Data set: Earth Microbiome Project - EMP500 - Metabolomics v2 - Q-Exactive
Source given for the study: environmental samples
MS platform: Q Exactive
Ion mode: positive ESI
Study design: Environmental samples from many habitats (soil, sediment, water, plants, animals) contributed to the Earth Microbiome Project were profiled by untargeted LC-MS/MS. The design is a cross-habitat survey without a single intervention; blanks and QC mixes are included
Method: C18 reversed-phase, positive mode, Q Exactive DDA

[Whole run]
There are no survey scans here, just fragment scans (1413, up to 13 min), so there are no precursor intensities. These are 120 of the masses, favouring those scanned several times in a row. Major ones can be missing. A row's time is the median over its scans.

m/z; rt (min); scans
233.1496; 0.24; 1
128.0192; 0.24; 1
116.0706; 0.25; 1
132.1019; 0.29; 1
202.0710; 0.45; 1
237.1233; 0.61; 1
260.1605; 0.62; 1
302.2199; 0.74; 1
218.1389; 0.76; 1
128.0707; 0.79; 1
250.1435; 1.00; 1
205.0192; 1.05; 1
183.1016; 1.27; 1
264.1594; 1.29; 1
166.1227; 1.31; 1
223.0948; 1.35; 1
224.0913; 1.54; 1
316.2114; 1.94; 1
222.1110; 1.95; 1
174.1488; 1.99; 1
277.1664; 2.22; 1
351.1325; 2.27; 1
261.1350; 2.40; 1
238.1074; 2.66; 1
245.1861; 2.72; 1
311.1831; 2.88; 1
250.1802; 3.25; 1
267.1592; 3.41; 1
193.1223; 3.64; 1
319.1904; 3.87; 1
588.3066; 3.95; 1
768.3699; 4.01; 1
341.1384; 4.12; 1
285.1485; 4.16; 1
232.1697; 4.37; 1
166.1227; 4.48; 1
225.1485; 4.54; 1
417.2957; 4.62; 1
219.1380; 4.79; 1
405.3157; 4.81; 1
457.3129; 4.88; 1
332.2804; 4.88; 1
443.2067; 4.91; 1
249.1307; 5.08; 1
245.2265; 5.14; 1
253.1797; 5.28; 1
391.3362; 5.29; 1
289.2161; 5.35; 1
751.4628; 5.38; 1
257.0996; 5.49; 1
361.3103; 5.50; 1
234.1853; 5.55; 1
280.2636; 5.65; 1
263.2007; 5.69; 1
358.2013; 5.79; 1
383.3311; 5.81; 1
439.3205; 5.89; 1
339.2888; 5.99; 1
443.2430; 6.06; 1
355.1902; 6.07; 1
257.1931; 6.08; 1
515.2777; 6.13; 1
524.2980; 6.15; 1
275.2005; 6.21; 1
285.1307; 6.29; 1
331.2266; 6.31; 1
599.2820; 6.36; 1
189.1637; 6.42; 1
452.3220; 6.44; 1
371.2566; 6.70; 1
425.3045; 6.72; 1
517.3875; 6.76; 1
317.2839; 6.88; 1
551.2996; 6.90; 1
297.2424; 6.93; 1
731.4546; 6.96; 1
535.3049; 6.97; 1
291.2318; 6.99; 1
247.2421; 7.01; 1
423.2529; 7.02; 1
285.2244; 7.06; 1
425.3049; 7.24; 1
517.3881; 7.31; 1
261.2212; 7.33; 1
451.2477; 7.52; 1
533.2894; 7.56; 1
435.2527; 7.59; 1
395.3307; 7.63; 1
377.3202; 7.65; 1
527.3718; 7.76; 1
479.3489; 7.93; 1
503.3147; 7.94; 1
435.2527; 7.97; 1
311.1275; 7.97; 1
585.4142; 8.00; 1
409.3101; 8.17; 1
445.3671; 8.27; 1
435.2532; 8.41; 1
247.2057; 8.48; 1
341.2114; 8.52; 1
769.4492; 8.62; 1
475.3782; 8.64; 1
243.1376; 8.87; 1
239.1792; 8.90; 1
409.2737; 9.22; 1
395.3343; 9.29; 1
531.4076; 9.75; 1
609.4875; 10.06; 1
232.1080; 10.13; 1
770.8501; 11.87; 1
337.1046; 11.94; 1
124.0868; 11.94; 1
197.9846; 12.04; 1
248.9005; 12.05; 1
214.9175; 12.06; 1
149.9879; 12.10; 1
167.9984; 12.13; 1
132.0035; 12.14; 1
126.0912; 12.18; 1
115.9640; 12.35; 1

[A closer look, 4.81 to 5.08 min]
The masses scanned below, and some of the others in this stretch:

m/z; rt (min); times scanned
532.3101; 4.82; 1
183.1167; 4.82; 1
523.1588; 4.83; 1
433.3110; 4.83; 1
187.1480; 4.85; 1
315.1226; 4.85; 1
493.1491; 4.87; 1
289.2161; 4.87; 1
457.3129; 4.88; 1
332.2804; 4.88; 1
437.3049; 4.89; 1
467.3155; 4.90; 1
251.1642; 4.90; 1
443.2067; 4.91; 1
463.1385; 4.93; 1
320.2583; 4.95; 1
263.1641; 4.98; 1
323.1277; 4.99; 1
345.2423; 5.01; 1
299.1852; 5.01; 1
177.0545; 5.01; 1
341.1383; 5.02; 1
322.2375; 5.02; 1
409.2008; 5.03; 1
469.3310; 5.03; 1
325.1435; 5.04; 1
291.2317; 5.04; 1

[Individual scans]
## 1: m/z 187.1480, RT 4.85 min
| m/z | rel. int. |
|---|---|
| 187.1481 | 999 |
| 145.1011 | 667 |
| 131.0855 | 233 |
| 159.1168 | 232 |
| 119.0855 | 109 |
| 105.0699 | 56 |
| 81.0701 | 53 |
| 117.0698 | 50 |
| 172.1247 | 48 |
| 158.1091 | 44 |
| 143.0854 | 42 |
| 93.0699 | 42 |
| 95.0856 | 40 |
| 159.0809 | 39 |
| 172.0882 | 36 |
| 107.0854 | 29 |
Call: Composition C14H19+; not identified further. Possibly formed in the source. Confidence 1.00.
Peaks:
81.0701 C6H9+ loss of C8H10
93.0699 C7H9+ loss of C7H10
95.0856 C7H11+ loss of C7H8
105.0699 C8H9+ loss of C6H10
107.0854 C8H11+ loss of C6H8
117.0698 C9H9+ loss of C5H10
119.0855 C9H11+ loss of C5H8
131.0855 C10H11+ loss of C4H8
143.0854 C11H11+ loss of C3H8
187.1481 precursor

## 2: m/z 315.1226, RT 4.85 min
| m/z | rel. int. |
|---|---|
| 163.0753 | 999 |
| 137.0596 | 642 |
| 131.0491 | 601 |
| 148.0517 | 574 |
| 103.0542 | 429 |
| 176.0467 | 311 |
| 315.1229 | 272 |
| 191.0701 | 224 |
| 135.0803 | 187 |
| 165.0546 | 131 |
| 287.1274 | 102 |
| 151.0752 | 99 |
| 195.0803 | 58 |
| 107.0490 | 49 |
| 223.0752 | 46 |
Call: C18H19O5+; most likely C18H18O5 as [M+H]+. No structure assigned. Confidence 1.00.
Peaks:
103.0542 C8H7+
107.0490 C7H7O+
131.0491 C9H7O+ loss of C9H12O4
135.0803 C9H11O+ loss of C9H8O4
137.0596 C8H9O2+ loss of C10H10O3
148.0517 C9H8O2+•
151.0752 C9H11O2+ loss of C9H8O3
163.0753 C10H11O2+ loss of C8H8O3
165.0546 C9H9O3+ loss of C9H10O2
176.0467 C10H8O3+•
191.0701 C11H11O3+ loss of C7H8O2
195.0803 C14H11O+ loss of C4H8O4
223.0752 C15H11O2+ loss of C3H8O3
287.1274 C17H19O4+ loss of CO
315.1229 precursor

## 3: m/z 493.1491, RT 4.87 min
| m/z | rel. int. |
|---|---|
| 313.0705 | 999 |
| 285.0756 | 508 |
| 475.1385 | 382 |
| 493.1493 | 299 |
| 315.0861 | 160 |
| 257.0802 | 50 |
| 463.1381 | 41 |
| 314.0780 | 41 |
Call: Composition C27H25O9+; not identified further. Confidence 0.99.
Peaks:
257.0802 C15H13O4+
285.0756 C16H13O5+
313.0705 C17H13O6+ loss of C10H12O3
315.0861 C17H15O6+ loss of C10H10O3
463.1381 C26H23O8+ loss of CH2O
475.1385 C27H23O8+ loss of H2O
493.1493 precursor

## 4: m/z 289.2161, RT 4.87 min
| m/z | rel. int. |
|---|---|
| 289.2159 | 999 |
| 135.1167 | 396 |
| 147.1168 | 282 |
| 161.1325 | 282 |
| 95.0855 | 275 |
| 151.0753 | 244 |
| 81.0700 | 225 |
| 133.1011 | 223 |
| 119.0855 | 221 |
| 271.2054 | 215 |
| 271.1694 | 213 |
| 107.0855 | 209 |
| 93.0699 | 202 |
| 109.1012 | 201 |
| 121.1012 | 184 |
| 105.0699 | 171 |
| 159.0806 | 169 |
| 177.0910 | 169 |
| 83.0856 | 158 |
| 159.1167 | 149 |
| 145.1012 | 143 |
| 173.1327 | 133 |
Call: Composition C19H29O2+; not identified further. Confidence 1.00.
Peaks:
81.0700 C6H9+
83.0856 C6H11+
93.0699 C7H9+ loss of C12H20O2
95.0855 C7H11+ loss of C12H18O2
105.0699 C8H9+ loss of C11H20O2
107.0855 C8H11+ loss of C11H18O2
109.1012 C8H13+ loss of C11H16O2
119.0855 C9H11+ loss of C10H18O2
151.0753 C9H11O2+ loss of C10H18
159.0806 C11H11O+ loss of C8H18O
161.1325 C12H17+ loss of C7H12O2
173.1327 C13H17+ loss of C6H12O2
177.0910 C11H13O2+ loss of C8H16
271.2054 C19H27O+ loss of H2O
289.2159 precursor

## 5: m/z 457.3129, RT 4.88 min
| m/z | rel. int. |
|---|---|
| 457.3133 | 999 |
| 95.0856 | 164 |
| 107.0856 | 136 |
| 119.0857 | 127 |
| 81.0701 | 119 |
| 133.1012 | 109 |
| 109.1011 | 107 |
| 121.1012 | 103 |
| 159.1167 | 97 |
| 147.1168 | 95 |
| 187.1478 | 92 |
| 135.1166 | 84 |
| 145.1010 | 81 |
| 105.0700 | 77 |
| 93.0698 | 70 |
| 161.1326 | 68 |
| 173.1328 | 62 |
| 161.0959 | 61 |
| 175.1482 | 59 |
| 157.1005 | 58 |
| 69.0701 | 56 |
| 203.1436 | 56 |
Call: Low-mass fragments fit 173.1328 C13H17+, 161.1326 C12H17+, 119.0857 C9H11+, 109.1011 C8H13+, 107.0856 C8H11+, 105.0700 C8H9+, 95.0856 C7H11+, 93.0698 C7H9+, 81.0701 C6H9+, 69.0701 C5H9+.

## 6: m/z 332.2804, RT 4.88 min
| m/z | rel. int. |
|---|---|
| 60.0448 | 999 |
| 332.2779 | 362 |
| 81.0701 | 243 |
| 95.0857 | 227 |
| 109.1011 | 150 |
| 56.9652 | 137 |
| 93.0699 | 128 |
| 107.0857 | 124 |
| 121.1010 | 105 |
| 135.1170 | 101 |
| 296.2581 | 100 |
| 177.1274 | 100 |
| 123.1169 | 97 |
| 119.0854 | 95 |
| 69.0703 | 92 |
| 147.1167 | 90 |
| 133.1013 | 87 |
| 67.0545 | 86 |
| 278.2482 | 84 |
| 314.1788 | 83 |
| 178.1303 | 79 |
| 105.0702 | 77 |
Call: Ion formula probably C18H38NO4+. This scan alone may not settle the call. Confidence 0.79.
Peaks:
60.0448 C2H6NO+
67.0545 C5H7+
69.0703 C5H9+
81.0701 C6H9+
93.0699 C7H9+
95.0857 C7H11+
105.0702 C8H9+
107.0857 C8H11+
109.1011 C8H13+
119.0854 C9H11+
123.1169 C9H15+
177.1274 C12H17O+
278.2482 C18H32NO+ loss of 3 H2O
296.2581 C18H34NO2+ loss of 2 H2O
332.2779 precursor

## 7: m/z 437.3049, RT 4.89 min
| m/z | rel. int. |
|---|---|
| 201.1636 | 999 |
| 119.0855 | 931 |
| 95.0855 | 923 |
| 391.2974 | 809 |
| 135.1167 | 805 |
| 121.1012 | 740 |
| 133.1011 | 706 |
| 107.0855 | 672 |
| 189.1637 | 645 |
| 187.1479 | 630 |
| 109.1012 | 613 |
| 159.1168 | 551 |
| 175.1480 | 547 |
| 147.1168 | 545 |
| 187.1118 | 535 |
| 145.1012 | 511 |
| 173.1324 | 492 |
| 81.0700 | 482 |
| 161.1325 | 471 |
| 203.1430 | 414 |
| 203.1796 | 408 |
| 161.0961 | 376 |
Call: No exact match. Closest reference: enoxolone, CC1(C(=O)O)CCC2(C)CCC3(C)C(=CC(=O)C4C5(C)CCC(O)C(C)(C)C5CCC43C)C2C1 ([M+H-H2O]+ 453.3363), shifted by -16.0313 (-CH4). Ion formula C29H41O3+. The formula is firmer than the structure.
Peaks:
81.0700 C6H9+
95.0855 C7H11+
107.0855 C8H11+
109.1012 C8H13+
119.0855 C9H11+
161.0961 C11H13O+
161.1325 C12H17+
173.1324 C13H17+
175.1480 C13H19+
187.1479 C14H19+
189.1637 C14H21+
201.1636 C15H21+

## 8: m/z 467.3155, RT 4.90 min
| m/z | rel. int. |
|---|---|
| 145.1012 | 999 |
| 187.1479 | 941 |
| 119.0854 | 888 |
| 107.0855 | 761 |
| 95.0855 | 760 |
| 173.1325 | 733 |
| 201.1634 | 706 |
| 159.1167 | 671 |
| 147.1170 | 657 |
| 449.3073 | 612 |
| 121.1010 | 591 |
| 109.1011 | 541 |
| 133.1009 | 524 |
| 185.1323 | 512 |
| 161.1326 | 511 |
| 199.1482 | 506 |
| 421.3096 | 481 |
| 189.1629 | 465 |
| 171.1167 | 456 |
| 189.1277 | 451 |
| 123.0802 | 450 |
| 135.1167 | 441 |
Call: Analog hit: enoxolone | CC1(C(=O)O)CCC2(C)CCC3(C)C(=CC(=O)C4C5(C)CCC(O)C(C)(C)C5CCC43C)C2C1 | [M+H-H2O]+ | delta +13.9793 | +O -H2. Ion formula C30H43O4+. Likely change: CH2 oxidized to a carbonyl. Treat the relationship as a lead only.
Peaks:
95.0855 C7H11+
107.0855 C8H11+
109.1011 C8H13+
119.0854 C9H11+
123.0802 C8H11O+
161.1326 C12H17+
171.1167 C13H15+
173.1325 C13H17+
185.1323 C14H17+
187.1479 C14H19+
189.1277 C13H17O+
189.1629 C14H21+
199.1482 C15H19+
201.1634 C15H21+
421.3096 C29H41O2+ loss of CH2O2

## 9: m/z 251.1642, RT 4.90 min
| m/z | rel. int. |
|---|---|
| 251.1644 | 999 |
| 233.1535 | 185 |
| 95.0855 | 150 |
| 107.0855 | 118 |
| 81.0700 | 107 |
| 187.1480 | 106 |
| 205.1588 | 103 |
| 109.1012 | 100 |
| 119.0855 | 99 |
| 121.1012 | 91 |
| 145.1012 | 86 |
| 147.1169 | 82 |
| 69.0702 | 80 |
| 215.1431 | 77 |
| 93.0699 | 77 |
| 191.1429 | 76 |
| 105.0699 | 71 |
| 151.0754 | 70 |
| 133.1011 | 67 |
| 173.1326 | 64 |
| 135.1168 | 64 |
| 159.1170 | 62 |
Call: Composition C15H23O3+; not identified further. Confidence 1.00.
Peaks:
69.0702 C5H9+ loss of C10H14O3
81.0700 C6H9+ loss of C9H14O3
93.0699 C7H9+ loss of C8H14O3
95.0855 C7H11+ loss of C8H12O3
105.0699 C8H9+ loss of C7H14O3
107.0855 C8H11+ loss of C7H12O3
109.1012 C8H13+ loss of C7H10O3
119.0855 C9H11+ loss of C6H12O3
151.0754 C9H11O2+ loss of C6H12O
173.1326 C13H17+ loss of C2H6O3
187.1480 C14H19+ loss of CH2O2 + H2O
191.1429 C13H19O+ loss of C2H4O2
205.1588 C14H21O+ loss of CH2O2
215.1431 C15H19O+ loss of 2 H2O
233.1535 C15H21O2+ loss of H2O
251.1644 precursor

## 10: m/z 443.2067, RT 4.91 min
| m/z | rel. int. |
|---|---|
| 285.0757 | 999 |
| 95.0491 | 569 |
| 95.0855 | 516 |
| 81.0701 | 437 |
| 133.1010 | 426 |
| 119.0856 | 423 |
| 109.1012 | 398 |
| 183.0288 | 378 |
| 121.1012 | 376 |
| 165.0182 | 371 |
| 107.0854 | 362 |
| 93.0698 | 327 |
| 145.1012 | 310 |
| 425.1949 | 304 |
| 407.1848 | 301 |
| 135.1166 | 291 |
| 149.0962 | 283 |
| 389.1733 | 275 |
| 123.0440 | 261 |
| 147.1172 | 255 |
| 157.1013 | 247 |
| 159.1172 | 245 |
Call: Composition C25H31O7+; not identified further. Confidence 0.98.
Peaks:
81.0701 C6H9+
93.0698 C7H9+
95.0491 C6H7O+
95.0855 C7H11+
107.0854 C8H11+
109.1012 C8H13+
119.0856 C9H11+
123.0440 C7H7O2+
149.0962 C10H13O+
157.1013 C12H13+
165.0182 C8H5O4+
183.0288 C8H7O5+
285.0757 C16H13O5+ loss of C9H18O2
407.1848 C25H27O5+ loss of 2 H2O
425.1949 C25H29O6+ loss of H2O

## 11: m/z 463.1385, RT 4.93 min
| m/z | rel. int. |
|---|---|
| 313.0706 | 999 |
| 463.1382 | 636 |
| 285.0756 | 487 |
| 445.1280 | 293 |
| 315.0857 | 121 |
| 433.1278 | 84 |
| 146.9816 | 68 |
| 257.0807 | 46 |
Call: Composition C26H23O8+; not identified further. Confidence 0.92.
Peaks:
257.0807 C15H13O4+
285.0756 C16H13O5+ loss of C10H10O3
313.0706 C17H13O6+ loss of C9H10O2
315.0857 C17H15O6+ loss of C9H8O2
433.1278 C25H21O7+ loss of CH2O
445.1280 C26H21O7+ loss of H2O
463.1382 precursor

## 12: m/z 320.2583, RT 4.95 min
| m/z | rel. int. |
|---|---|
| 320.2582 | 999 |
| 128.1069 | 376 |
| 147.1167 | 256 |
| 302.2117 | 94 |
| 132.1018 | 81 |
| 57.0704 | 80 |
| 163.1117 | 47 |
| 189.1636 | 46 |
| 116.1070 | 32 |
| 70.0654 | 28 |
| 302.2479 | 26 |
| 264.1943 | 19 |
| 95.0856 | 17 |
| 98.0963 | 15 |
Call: Tentatively CC(Cc1ccc(C(C)(C)C)cc1)C[N+]1([O-])CC(C)OC(C)C1 (C20H33NO2, [M+H]+). Confidence 0.67.
Chance of each structure for C20H33NO2 [M+H]+:
CC(Cc1ccc(C(C)(C)C)cc1)C[N+]1([O-])CC(C)OC(C)C1 (0.67)
other (0.33)
Peaks:
57.0704 C4H9+
70.0654 C4H8N+
95.0856 C7H11+
98.0963 C6H12N+
116.1070 C6H14NO+
128.1069 C7H14NO+ loss of C13H20O
132.1018 C6H14NO2+ loss of C14H20
163.1117 C11H15O+ loss of C9H19NO
189.1636 C14H21+ loss of C6H13NO2
302.2479 C20H32NO+ loss of H2O
320.2582 precursor

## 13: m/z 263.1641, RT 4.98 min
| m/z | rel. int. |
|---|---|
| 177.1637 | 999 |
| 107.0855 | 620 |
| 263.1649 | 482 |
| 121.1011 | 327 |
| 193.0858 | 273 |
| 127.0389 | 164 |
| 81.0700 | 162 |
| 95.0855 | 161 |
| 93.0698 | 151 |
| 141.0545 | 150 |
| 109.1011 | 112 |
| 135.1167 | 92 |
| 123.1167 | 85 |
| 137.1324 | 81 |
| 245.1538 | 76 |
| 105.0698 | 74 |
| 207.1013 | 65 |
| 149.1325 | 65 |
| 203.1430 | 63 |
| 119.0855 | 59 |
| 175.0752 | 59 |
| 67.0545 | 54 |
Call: Composition C16H23O3+; not identified further. Confidence 0.98.
Peaks:
67.0545 C5H7+ loss of C11H16O3
81.0700 C6H9+ loss of C10H14O3
93.0698 C7H9+ loss of C9H14O3
95.0855 C7H11+ loss of C9H12O3
105.0698 C8H9+ loss of C8H14O3
107.0855 C8H11+ loss of C8H12O3
109.1011 C8H13+ loss of C8H10O3
119.0855 C9H11+ loss of C7H12O3
123.1167 C9H15+ loss of C7H8O3
127.0389 C6H7O3+ loss of C10H16
137.1324 C10H17+ loss of C6H6O3
141.0545 C7H9O3+ loss of C9H14
149.1325 C11H17+ loss of C5H6O3
175.0752 C11H11O2+ loss of C5H12O
177.1637 C13H21+ loss of C3H2O3
193.0858 C11H13O3+ loss of C5H10
203.1430 C14H19O+ loss of C2H4O2
207.1013 C12H15O3+ loss of C4H8
245.1538 C16H21O2+ loss of H2O
263.1649 precursor

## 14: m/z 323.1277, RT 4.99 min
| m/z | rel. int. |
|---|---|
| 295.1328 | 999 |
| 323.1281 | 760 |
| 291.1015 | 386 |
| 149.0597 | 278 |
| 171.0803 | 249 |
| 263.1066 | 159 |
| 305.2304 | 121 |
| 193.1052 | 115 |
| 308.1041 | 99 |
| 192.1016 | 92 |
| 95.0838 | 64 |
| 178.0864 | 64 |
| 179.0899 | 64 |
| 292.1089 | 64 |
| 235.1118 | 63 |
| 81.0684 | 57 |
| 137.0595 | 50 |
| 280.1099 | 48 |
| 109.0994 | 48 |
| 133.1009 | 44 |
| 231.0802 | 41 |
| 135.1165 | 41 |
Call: C20H19O4+; most likely C20H18O4 as [M+H]+. No structure assigned. Confidence 0.74.
Peaks:
137.0595 C8H9O2+ loss of C12H10O2
149.0597 C9H9O2+ loss of C11H10O2
171.0803 C12H11O+ loss of C8H8O3
231.0802 C17H11O+ loss of C3H8O3
235.1118 C17H15O+ loss of C3H4O3
263.1066 C18H15O2+ loss of C2H4O2
291.1015 C19H15O3+ loss of CH4O
295.1328 C19H19O3+ loss of CO
323.1281 precursor

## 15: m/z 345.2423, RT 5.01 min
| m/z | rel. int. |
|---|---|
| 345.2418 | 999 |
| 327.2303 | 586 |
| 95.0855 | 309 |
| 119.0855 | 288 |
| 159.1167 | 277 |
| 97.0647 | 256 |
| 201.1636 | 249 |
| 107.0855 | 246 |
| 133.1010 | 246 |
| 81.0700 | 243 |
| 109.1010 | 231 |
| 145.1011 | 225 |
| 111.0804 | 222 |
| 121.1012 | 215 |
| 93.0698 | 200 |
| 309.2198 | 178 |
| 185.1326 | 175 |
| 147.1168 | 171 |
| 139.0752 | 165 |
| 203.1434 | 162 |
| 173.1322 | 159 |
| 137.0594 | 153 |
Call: Composition C22H33O3+; not identified further. Confidence 1.00.
Chance of each structure for C22H32O3 [M+H]+:
Medrysone, CC(=O)C1CCC2C3CC(C)C4=CC(=O)CCC4(C)C3C(O)CC12C (0.15)
other (0.85)
Peaks:
81.0700 C6H9+
93.0698 C7H9+
95.0855 C7H11+
97.0647 C6H9O+
107.0855 C8H11+
109.1010 C8H13+
111.0804 C7H11O+
119.0855 C9H11+
137.0594 C8H9O2+
139.0752 C8H11O2+
173.1322 C13H17+ loss of C9H16O3
185.1326 C14H17+ loss of C8H16O3
201.1636 C15H21+ loss of C7H12O3
203.1434 C14H19O+ loss of C8H14O2
345.2418 precursor

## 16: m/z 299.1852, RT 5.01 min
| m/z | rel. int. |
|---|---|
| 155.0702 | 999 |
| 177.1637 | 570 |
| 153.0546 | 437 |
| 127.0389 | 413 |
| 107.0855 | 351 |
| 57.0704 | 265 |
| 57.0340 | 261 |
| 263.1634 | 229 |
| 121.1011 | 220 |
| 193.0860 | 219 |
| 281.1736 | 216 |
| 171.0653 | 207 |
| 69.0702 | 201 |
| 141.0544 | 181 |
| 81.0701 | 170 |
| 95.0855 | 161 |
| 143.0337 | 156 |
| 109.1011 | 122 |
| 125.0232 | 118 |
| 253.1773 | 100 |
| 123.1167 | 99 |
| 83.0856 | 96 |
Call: Composition C16H27O5+; not identified further. Confidence 0.98.
Peaks:
57.0340 C3H5O+
57.0704 C4H9+
69.0702 C5H9+
81.0701 C6H9+
83.0856 C6H11+
95.0855 C7H11+
107.0855 C8H11+ loss of C8H16O5
109.1011 C8H13+ loss of C8H14O5
123.1167 C9H15+ loss of C7H12O5
125.0232 C6H5O3+ loss of C10H22O2
127.0389 C6H7O3+ loss of C10H20O2
141.0544 C7H9O3+ loss of C9H18O2
143.0337 C6H7O4+ loss of C10H20O
153.0546 C8H9O3+ loss of C8H18O2
155.0702 C8H11O3+ loss of C8H16O2
171.0653 C8H11O4+ loss of C8H16O
177.1637 C13H21+ loss of C3H6O5
263.1634 C16H23O3+ loss of 2 H2O

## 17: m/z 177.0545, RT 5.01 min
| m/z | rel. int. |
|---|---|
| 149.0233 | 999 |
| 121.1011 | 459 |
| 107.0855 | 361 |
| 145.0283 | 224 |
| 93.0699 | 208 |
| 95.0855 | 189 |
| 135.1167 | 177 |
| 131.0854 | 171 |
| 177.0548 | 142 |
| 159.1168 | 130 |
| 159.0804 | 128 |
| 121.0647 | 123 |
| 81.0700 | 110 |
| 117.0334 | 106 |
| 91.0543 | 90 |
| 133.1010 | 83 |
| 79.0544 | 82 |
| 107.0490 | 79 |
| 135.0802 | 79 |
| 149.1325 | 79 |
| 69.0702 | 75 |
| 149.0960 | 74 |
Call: Composition C10H9O3+; not identified further.

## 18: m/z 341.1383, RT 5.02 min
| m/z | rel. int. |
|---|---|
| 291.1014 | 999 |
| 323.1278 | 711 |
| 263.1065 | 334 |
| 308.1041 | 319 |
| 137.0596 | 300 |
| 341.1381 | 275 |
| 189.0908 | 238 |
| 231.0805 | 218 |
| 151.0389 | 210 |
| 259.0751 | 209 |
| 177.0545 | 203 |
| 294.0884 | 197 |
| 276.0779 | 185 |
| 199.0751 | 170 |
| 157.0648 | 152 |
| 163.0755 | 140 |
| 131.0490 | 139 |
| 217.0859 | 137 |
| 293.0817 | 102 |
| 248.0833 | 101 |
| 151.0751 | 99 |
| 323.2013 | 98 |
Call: Composition C20H21O5+; not identified further. Confidence 1.00.
Peaks:
131.0490 C9H7O+
137.0596 C8H9O2+
151.0389 C8H7O3+ loss of C12H14O2
151.0751 C9H11O2+ loss of C11H10O3
157.0648 C11H9O+ loss of C9H12O4
163.0755 C10H11O2+ loss of C10H10O3
177.0545 C10H9O3+ loss of C10H12O2
189.0908 C12H13O2+ loss of C8H8O3
199.0751 C13H11O2+ loss of C7H10O3
217.0859 C13H13O3+ loss of C7H8O2
231.0805 C17H11O+
248.0833 C17H12O2+•
259.0751 C18H11O2+
263.1065 C18H15O2+ loss of C2H6O3
276.0779 C18H12O3+•
291.1014 C19H15O3+
293.0817 C18H13O4+
294.0884 C18H14O4+•
308.1041 C19H16O4+•
323.1278 C20H19O4+ loss of H2O
341.1381 precursor

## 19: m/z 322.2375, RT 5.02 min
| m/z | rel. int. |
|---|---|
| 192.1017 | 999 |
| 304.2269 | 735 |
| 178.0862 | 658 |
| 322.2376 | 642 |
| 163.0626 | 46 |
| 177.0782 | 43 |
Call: C19H32NO3+; most likely C19H31NO3 as [M+H]+. No structure assigned. Confidence 0.99.
Peaks:
178.0862 C10H12NO2+ loss of C9H20O
192.1017 C11H14NO2+ loss of C8H18O
304.2269 C19H30NO2+ loss of H2O
322.2376 precursor

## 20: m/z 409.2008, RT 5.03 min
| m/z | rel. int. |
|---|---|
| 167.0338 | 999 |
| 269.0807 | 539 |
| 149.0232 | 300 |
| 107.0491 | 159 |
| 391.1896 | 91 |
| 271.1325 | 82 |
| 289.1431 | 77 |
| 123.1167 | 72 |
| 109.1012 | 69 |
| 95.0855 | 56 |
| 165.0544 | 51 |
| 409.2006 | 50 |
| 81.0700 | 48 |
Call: Composition C25H29O5+; not identified further. Confidence 1.00.
Peaks:
81.0700 C6H9+
95.0855 C7H11+
107.0491 C7H7O+
109.1012 C8H13+
123.1167 C9H15+
149.0232 C8H5O3+
165.0544 C9H9O3+
167.0338 C8H7O4+
269.0807 C16H13O4+ loss of C9H16O
271.1325 C17H19O3+ loss of C8H10O2
289.1431 C17H21O4+ loss of C8H8O
391.1896 C25H27O4+ loss of H2O
409.2006 precursor

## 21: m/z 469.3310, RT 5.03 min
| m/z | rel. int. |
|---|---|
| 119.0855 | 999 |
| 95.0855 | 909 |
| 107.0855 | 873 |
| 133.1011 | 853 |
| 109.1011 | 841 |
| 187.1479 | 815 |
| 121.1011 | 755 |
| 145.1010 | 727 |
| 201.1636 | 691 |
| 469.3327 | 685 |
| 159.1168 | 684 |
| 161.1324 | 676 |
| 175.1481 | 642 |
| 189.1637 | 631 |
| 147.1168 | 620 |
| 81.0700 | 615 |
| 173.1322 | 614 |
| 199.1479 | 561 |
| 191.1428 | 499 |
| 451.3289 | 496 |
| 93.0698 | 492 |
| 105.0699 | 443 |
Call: Composition C30H45O4+; not identified further. Confidence 1.00. Class: Prenol lipids.
Peaks:
81.0700 C6H9+
93.0698 C7H9+
95.0855 C7H11+
105.0699 C8H9+
107.0855 C8H11+
109.1011 C8H13+
119.0855 C9H11+
161.1324 C12H17+
173.1322 C13H17+
175.1481 C13H19+
187.1479 C14H19+
189.1637 C14H21+
191.1428 C13H19O+
199.1479 C15H19+
201.1636 C15H21+
469.3327 precursor

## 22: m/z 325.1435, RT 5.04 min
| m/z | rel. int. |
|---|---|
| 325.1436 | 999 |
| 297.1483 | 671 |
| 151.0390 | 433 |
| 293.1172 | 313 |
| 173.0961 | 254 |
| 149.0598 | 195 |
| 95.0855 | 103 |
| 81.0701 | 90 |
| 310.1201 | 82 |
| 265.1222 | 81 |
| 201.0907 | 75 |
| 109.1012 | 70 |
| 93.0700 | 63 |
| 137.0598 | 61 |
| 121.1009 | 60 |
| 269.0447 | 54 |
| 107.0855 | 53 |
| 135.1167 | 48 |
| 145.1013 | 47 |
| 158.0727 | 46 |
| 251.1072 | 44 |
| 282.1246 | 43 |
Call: Composition C20H21O4+; not identified further. Confidence 1.00.
Peaks:
81.0701 C6H9+
93.0700 C7H9+
95.0855 C7H11+
107.0855 C8H11+
109.1012 C8H13+
137.0598 C8H9O2+ loss of C12H12O2
149.0598 C9H9O2+ loss of C11H12O2
151.0390 C8H7O3+ loss of C12H14O
173.0961 C12H13O+ loss of C8H8O3
201.0907 C13H13O2+ loss of C7H8O2
251.1072 C17H15O2+ loss of C3H6O2
265.1222 C18H17O2+ loss of C2H4O2
293.1172 C19H17O3+ loss of CH4O
297.1483 C19H21O3+ loss of CO
310.1201 C19H18O4+•
325.1436 precursor

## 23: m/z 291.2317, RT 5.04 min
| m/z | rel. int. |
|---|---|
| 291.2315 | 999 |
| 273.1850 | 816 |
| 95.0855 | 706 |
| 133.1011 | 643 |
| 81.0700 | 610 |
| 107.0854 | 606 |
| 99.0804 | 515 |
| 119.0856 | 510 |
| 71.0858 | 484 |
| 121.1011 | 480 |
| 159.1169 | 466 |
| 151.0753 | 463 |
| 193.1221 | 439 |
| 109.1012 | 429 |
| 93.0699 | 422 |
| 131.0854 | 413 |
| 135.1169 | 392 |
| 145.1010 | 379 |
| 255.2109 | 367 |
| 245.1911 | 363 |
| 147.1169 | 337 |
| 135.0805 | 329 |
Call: Composition C19H31O2+; not identified further. Confidence 1.00.
Peaks:
71.0858 C5H11+
81.0700 C6H9+
93.0699 C7H9+ loss of C12H22O2
95.0855 C7H11+ loss of C12H20O2
99.0804 C6H11O+ loss of C13H20O
107.0854 C8H11+ loss of C11H20O2
109.1012 C8H13+ loss of C11H18O2
119.0856 C9H11+ loss of C10H20O2
131.0854 C10H11+ loss of C9H20O2
135.0805 C9H11O+ loss of C10H20O
151.0753 C9H11O2+ loss of C10H20
193.1221 C12H17O2+ loss of C7H14
255.2109 C19H27+ loss of 2 H2O
291.2315 precursor

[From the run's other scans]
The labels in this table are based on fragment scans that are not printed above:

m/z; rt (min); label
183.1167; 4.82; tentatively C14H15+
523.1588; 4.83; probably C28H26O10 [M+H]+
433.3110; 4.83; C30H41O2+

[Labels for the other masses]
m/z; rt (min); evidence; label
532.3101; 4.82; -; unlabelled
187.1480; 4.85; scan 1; C14H19+
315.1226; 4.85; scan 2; probably C18H18O5 [M+H]+
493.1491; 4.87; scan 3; C27H25O9+
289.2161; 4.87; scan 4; C19H29O2+
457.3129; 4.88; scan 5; unlabelled
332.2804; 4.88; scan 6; tentatively C18H38NO4+
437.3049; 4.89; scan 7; C29H41O3+
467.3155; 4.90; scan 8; C30H43O4+
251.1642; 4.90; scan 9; C15H23O3+
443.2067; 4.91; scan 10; C25H31O7+
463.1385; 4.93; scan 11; C26H23O8+
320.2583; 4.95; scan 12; tentatively CC(Cc1ccc(C(C)(C)C)cc1)C[N+]1([O-])CC(C)OC(C)C1, C20H33NO2 [M+H]+
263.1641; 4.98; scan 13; C16H23O3+
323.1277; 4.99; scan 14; probably C20H18O4 [M+H]+
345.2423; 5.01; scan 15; C22H33O3+
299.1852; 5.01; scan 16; C16H27O5+
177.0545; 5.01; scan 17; probably C10H9O3+
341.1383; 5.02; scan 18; C20H21O5+
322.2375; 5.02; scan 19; probably C19H31NO3 [M+H]+
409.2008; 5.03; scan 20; C25H29O5+
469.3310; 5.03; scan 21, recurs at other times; C30H45O4+ (perhaps background, or a peak's tail)
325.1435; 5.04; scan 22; C20H21O4+
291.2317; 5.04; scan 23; C19H31O2+